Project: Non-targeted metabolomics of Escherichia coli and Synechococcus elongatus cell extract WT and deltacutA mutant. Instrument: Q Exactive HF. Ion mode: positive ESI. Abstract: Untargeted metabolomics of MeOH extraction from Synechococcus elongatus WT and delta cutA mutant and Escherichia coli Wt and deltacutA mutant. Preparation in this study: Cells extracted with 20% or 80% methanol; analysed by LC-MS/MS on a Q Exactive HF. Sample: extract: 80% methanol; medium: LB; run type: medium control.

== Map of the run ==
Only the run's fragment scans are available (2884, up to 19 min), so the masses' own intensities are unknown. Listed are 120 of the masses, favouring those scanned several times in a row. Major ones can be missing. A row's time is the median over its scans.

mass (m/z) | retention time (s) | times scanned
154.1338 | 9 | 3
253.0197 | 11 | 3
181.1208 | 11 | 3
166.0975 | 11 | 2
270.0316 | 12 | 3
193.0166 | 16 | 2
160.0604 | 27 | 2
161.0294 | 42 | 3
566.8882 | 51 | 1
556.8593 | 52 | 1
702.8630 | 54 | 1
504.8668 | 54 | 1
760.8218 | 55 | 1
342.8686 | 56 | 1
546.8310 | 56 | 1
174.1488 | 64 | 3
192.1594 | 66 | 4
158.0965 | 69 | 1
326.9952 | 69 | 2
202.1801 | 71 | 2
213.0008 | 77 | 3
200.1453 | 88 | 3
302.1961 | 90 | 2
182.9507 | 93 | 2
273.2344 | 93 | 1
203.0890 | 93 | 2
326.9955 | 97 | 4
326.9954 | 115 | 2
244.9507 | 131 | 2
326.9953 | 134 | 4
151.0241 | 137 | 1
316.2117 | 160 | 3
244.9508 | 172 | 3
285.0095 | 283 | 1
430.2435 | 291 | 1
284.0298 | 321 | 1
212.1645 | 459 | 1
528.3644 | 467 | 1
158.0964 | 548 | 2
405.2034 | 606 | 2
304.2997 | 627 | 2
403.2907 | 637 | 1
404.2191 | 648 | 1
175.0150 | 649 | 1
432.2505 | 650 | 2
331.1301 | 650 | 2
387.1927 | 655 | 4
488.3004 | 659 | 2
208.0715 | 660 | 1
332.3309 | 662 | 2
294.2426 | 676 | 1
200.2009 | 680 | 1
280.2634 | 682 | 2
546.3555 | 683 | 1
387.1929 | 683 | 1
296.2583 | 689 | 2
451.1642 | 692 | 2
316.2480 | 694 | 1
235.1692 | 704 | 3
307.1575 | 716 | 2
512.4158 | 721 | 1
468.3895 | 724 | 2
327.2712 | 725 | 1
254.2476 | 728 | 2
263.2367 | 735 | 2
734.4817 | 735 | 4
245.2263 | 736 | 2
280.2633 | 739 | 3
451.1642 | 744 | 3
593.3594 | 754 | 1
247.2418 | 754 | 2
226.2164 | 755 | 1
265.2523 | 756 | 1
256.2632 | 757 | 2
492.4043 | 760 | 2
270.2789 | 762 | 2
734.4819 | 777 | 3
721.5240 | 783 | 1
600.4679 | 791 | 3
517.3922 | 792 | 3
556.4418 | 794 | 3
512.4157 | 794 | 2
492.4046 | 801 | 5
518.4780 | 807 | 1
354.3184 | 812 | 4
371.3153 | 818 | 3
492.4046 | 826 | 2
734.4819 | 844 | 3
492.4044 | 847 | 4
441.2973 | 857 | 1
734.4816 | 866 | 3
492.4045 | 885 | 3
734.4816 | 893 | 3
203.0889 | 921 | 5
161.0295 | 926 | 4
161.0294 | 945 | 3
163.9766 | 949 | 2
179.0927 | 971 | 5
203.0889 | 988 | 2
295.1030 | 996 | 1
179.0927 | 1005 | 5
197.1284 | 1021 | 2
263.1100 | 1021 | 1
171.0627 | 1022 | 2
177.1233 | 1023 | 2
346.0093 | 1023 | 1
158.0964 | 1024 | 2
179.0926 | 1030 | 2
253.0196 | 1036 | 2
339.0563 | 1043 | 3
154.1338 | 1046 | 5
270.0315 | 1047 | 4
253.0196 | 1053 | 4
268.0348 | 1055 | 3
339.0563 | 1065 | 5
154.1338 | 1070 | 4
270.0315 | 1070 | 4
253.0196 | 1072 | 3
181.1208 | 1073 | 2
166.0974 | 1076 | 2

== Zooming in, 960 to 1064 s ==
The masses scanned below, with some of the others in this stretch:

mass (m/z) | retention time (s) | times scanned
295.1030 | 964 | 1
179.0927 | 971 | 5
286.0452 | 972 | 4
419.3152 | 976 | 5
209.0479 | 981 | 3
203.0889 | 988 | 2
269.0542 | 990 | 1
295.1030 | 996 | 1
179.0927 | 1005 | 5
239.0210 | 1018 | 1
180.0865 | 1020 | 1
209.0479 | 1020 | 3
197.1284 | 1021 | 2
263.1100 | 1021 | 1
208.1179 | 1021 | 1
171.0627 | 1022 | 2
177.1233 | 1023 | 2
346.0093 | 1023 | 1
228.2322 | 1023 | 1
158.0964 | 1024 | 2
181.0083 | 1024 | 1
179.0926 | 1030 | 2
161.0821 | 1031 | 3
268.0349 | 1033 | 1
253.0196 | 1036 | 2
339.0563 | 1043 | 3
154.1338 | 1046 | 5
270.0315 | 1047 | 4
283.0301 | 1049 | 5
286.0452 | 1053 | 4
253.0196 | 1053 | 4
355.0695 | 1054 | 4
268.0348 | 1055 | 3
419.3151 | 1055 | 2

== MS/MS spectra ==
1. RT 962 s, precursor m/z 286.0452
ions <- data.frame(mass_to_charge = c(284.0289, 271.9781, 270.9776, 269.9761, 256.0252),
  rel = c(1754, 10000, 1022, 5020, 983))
Likely inorganic or metal-containing ion.

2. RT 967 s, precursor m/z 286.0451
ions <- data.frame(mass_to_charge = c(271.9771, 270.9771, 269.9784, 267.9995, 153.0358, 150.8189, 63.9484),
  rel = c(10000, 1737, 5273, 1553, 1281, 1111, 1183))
Likely inorganic or metal-containing ion. A better scan would help confirm this.

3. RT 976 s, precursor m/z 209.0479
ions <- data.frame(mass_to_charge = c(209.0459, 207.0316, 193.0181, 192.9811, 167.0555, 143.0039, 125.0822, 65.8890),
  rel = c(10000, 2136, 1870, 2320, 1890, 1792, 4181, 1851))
Likely siloxane background ion. A better scan would help confirm this.

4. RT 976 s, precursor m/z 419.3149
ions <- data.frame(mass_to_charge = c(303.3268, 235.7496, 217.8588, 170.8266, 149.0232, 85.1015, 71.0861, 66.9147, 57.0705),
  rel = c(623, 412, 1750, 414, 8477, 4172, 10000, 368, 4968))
Candidate ion formulas, none certain: C26H43O4+ 0.88. Top candidate: [M+H]+ of C26H42O4. Under C26H43O4+: assigned ions: 149.0232 C8H5O3+, 85.1015 C6H13+, 71.0861 C5H11+, 57.0705 C4H9+.

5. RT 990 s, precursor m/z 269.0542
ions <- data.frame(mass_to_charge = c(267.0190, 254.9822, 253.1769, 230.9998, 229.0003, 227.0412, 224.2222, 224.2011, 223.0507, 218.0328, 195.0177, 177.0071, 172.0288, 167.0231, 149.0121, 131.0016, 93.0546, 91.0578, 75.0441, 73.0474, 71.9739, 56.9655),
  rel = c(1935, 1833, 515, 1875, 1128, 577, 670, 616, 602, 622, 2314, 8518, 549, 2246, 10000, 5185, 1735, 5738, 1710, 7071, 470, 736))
Small ions: 93.0546 C3H9O3+, 75.0441 C3H7O2+.

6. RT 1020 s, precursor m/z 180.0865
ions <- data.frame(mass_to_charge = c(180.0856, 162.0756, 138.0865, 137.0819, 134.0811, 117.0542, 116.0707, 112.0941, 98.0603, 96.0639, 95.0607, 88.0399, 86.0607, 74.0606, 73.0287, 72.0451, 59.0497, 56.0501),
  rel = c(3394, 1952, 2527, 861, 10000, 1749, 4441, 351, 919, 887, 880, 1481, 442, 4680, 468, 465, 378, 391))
Ion C6H14NO5+, likely [M+H]+ of C6H13NO5; structure open.
Assigned peaks: 72.0451 C3H6NO+ (C3H8O4 lost) | 73.0287 C3H5O2+ (C3H9NO3 lost) | 74.0606 C3H8NO+ (C3H6O4 lost) | 86.0607 C4H8NO+ (C2H6O4 lost) | 88.0399 C3H6NO2+ (C3H8O3 lost) | 98.0603 C5H8NO+ | 116.0707 C5H10NO2+ (CH2O2 + H2O lost) | 117.0542 C5H9O3+ (CH5NO2 lost) | 134.0811 C5H12NO3+ (CH2O2 lost) | 137.0819 C5H13O4+ (HNCO lost) | 162.0756 C6H12NO4+ (H2O lost) | 180.0856 C6H14NO5+ (precursor)
Ranked candidates for C6H13NO5 [M+H]+: 17% 2-(2,3,4-trihydroxybutylamino)acetic acid, O=C(O)CNCC(O)C(O)CO | 4% CNC(C(=O)O)C(O)C(O)CO (in silico) | 79% not listed

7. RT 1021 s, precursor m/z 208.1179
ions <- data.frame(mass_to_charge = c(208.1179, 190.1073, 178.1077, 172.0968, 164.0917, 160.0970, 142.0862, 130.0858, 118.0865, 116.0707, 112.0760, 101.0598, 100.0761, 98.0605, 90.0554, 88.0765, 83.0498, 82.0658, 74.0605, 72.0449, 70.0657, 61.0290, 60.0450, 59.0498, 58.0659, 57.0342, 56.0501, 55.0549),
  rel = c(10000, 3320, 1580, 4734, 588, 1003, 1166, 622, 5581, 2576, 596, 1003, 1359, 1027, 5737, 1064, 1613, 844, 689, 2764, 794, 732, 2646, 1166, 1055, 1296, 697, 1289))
Ion formula C8H18NO5+; adduct and structure open.
Assigned peaks: 55.0549 C4H7+ (C4H11NO5 lost) | 56.0501 C3H6N+ (C5H12O5 lost) | 57.0342 C3H5O+ (C5H13NO4 lost) | 58.0659 C3H8N+ (C5H10O5 lost) | 59.0498 C3H7O+ (C5H11NO4 lost) | 60.0450 C2H6NO+ (C6H12O4 lost) | 61.0290 C2H5O2+ (C6H13NO3 lost) | 70.0657 C4H8N+ (C4H10O5 lost) | 72.0449 C3H6NO+ (C5H12O4 lost) | 74.0605 C3H8NO+ (C5H10O4 lost) | 82.0658 C5H8N+ | 83.0498 C5H7O+ | 88.0765 C4H10NO+ (C4H8O4 lost) | 90.0554 C3H8NO2+ (C5H10O3 lost) | 98.0605 C5H8NO+ | 100.0761 C5H10NO+ (C3H8O4 lost) | 101.0598 C5H9O2+ (C3H9NO3 lost) | 112.0760 C6H10NO+ | 116.0707 C5H10NO2+ (C3H8O3 lost) | 118.0865 C5H12NO2+ (C3H6O3 lost) | 130.0858 C6H12NO2+ (C2H6O3 lost) | 142.0862 C7H12NO2+ | 160.0970 C7H14NO3+ (CH4O2 lost) | 164.0917 C6H14NO4+ (C2H4O lost) | 172.0968 C8H14NO3+ (2 H2O lost) | 178.1077 C7H16NO4+ (CH2O lost) | 190.1073 C8H16NO4+ (H2O lost) | 208.1179 C8H18NO5+ (precursor)

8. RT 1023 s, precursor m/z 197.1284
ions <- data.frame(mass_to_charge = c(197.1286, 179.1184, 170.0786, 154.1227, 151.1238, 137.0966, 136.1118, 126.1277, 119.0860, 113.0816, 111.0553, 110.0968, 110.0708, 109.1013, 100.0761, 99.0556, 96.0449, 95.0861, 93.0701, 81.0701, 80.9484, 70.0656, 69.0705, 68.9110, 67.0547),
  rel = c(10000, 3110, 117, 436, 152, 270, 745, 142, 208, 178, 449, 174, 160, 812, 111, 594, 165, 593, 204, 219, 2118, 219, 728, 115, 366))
Neutral formula C10H18N2O3 ([M+H-H2O]+); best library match Dethiobiotin, SMILES CC1N=C(O)NC1CCCCCC(=O)O. Belongs to Fatty Acyls.
Assigned peaks: 67.0547 C5H7+ (C5H10N2O2 lost) | 69.0705 C5H9+ (C5H8N2O2 lost) | 70.0656 C4H8N+ (C6H9NO2 lost) | 81.0701 C6H9+ (C4H8N2O2 lost) | 93.0701 C7H9+ (C3H8N2O2 lost) | 95.0861 C7H11+ (C3H6N2O2 lost) | 96.0449 C5H6NO+ (C5H11NO lost) | 99.0556 C4H7N2O+ (*C1NC(O)=NC1C) | 109.1013 C8H13+ (C2H4N2O2 lost) | 110.0968 C7H12N+ (C3H5NO2 lost) | 111.0553 C5H7N2O+ (C5H10O lost) | 119.0860 C9H11+ (CH6N2O2 lost) | 126.1277 C8H16N+ (C2HNO2 lost) | 136.1118 C9H14N+ (CH3NO2 lost) | 137.0966 C9H13O+ (CH4N2O lost) | 151.1238 C9H15N2+ (CH2O2 lost) | 154.1227 C9H16NO+ (HNCO lost) | 179.1184 C10H15N2O+ (H2O lost) | 197.1286 C10H17N2O2+ (precursor)

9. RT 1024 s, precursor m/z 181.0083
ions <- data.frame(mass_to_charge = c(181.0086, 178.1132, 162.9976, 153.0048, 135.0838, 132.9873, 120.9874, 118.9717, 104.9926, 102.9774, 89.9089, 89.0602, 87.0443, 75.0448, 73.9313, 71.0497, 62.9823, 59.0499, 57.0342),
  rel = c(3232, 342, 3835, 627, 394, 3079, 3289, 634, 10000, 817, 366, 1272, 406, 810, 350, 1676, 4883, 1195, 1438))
Mass differences fit H2O to 162.9976, C2H4O2 to 120.9874.

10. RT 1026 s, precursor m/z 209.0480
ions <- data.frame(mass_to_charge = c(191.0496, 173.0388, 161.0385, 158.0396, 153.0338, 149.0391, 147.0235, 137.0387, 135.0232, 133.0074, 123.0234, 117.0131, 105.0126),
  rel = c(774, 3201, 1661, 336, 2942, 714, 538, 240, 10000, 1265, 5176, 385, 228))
Probably not a sample metabolite as such: calcium adduct ion, CaC9H13O3+.

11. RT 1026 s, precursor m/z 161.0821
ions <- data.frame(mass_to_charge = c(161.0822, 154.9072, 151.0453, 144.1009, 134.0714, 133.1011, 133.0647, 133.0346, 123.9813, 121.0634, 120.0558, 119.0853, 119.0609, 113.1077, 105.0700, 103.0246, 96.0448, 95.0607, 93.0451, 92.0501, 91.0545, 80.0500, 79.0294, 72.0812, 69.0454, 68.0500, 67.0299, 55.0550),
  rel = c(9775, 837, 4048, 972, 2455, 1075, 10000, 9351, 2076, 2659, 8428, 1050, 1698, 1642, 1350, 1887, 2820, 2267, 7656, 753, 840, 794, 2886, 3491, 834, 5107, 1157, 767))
Ion formula C8H9N4+; adduct and structure open. A better scan would help confirm this.
Assigned peaks: 55.0550 C4H7+ (C4H2N4 lost) | 67.0299 C3H3N2+ (C5H6N2 lost) | 68.0500 C4H6N+ (C4H3N3 lost) | 69.0454 C3H5N2+ (C5H4N2 lost) | 79.0294 C4H3N2+ (C4H6N2 lost) | 80.0500 C5H6N+ (C3H3N3 lost) | 92.0501 C6H6N+ (C2H3N3 lost) | 93.0451 C5H5N2+ (C3H4N2 lost) | 95.0607 C5H7N2+ (C3H2N2 lost) | 119.0609 C7H7N2+ (CH2N2 lost) | 120.0558 C6H6N3+ (C2H3N lost) | 121.0634 C6H7N3+• | 133.0647 C7H7N3+• | 134.0714 C7H8N3+ (HCN lost) | 161.0822 C8H9N4+ (precursor)

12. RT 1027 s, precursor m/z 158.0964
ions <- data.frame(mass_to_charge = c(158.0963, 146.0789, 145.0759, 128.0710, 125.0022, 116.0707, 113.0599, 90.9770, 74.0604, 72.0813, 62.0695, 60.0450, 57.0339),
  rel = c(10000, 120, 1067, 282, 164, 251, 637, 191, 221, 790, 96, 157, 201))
Best ion formula, uncertain: C11H12N+. May be an in-source fragment.

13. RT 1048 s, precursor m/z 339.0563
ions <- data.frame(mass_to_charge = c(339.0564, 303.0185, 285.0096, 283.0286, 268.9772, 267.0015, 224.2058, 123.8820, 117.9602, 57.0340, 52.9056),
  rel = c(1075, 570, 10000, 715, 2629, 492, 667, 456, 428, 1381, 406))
Likely siloxane background ion.

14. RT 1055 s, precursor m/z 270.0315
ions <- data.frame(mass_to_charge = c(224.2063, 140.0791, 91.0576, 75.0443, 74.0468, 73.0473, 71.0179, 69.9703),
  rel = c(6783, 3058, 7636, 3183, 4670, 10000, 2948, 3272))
Likely siloxane background ion. A better scan would help confirm this.

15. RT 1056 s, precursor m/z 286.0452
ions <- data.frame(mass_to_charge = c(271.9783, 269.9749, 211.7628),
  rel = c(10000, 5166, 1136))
Likely inorganic or metal-containing ion. A better scan would help confirm this.

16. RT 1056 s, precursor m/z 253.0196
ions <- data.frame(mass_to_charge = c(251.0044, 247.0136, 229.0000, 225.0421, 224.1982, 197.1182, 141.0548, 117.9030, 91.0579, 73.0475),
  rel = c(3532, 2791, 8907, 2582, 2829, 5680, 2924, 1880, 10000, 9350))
Probably not a sample metabolite as such: iron adduct ion, FeC7H17O4S+.

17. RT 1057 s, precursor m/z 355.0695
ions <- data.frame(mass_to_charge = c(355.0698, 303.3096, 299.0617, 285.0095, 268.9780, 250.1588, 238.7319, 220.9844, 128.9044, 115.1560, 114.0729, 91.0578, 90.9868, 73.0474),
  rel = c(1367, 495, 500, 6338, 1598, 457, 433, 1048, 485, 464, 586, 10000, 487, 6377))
Likely siloxane background ion.

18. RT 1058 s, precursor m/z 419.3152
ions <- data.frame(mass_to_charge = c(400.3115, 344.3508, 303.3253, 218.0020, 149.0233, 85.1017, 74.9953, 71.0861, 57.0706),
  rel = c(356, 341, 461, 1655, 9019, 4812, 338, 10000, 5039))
Small ions: 85.1017 C6H13+, 71.0861 C5H11+.

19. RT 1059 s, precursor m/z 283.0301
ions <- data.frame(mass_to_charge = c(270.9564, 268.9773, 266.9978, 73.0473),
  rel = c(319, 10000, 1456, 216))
Likely inorganic or metal-containing ion.

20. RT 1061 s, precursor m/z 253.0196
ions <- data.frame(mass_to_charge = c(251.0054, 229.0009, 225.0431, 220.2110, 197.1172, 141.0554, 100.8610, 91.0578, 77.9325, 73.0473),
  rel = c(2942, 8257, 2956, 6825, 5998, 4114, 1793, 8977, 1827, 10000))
Probably not a sample metabolite as such: iron adduct ion, FeC7H17O4S+.

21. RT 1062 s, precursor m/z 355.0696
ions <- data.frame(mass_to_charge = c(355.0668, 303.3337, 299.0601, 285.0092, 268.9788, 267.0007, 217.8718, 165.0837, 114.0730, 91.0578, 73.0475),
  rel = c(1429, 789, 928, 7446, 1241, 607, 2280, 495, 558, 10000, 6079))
Likely siloxane background ion.

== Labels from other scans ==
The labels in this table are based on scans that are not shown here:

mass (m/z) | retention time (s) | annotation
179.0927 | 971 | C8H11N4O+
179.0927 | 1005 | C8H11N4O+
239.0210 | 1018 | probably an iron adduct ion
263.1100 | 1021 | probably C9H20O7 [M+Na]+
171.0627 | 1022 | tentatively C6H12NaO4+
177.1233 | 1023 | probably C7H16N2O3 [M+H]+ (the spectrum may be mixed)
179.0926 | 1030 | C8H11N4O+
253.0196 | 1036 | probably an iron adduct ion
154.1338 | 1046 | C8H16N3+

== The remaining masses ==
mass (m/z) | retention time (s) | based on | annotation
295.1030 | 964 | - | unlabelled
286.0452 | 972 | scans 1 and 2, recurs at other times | probably an inorganic or metal-containing ion (perhaps background, or a peak's tail)
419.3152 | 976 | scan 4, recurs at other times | unlabelled (perhaps background, or a peak's tail)
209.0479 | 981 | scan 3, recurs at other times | probably a siloxane background ion (perhaps background, or a peak's tail)
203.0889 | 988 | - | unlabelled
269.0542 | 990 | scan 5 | unlabelled
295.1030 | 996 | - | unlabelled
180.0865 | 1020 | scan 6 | probably C6H13NO5 [M+H]+
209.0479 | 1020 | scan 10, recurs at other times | probably a calcium adduct ion (perhaps background, or a peak's tail)
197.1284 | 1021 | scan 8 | putatively Dethiobiotin, C10H18N2O3 [M+H-H2O]+
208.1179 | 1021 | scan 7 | C8H18NO5+
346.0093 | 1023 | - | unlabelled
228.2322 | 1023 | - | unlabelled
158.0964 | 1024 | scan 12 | tentatively C11H12N+
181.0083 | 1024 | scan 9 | unlabelled
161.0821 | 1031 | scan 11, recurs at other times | probably C8H9N4+ (perhaps background, or a peak's tail)
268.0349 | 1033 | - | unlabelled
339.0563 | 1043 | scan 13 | probably a siloxane background ion
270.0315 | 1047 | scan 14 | probably a siloxane background ion
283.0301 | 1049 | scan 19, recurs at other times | probably an inorganic or metal-containing ion (perhaps background, or a peak's tail)
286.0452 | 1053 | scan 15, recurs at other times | probably an inorganic or metal-containing ion (perhaps background, or a peak's tail)
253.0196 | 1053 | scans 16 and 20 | probably an iron adduct ion
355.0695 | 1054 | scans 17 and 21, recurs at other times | probably a siloxane background ion (perhaps background, or a peak's tail)
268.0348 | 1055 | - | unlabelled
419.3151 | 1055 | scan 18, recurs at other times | unlabelled (perhaps background, or a peak's tail)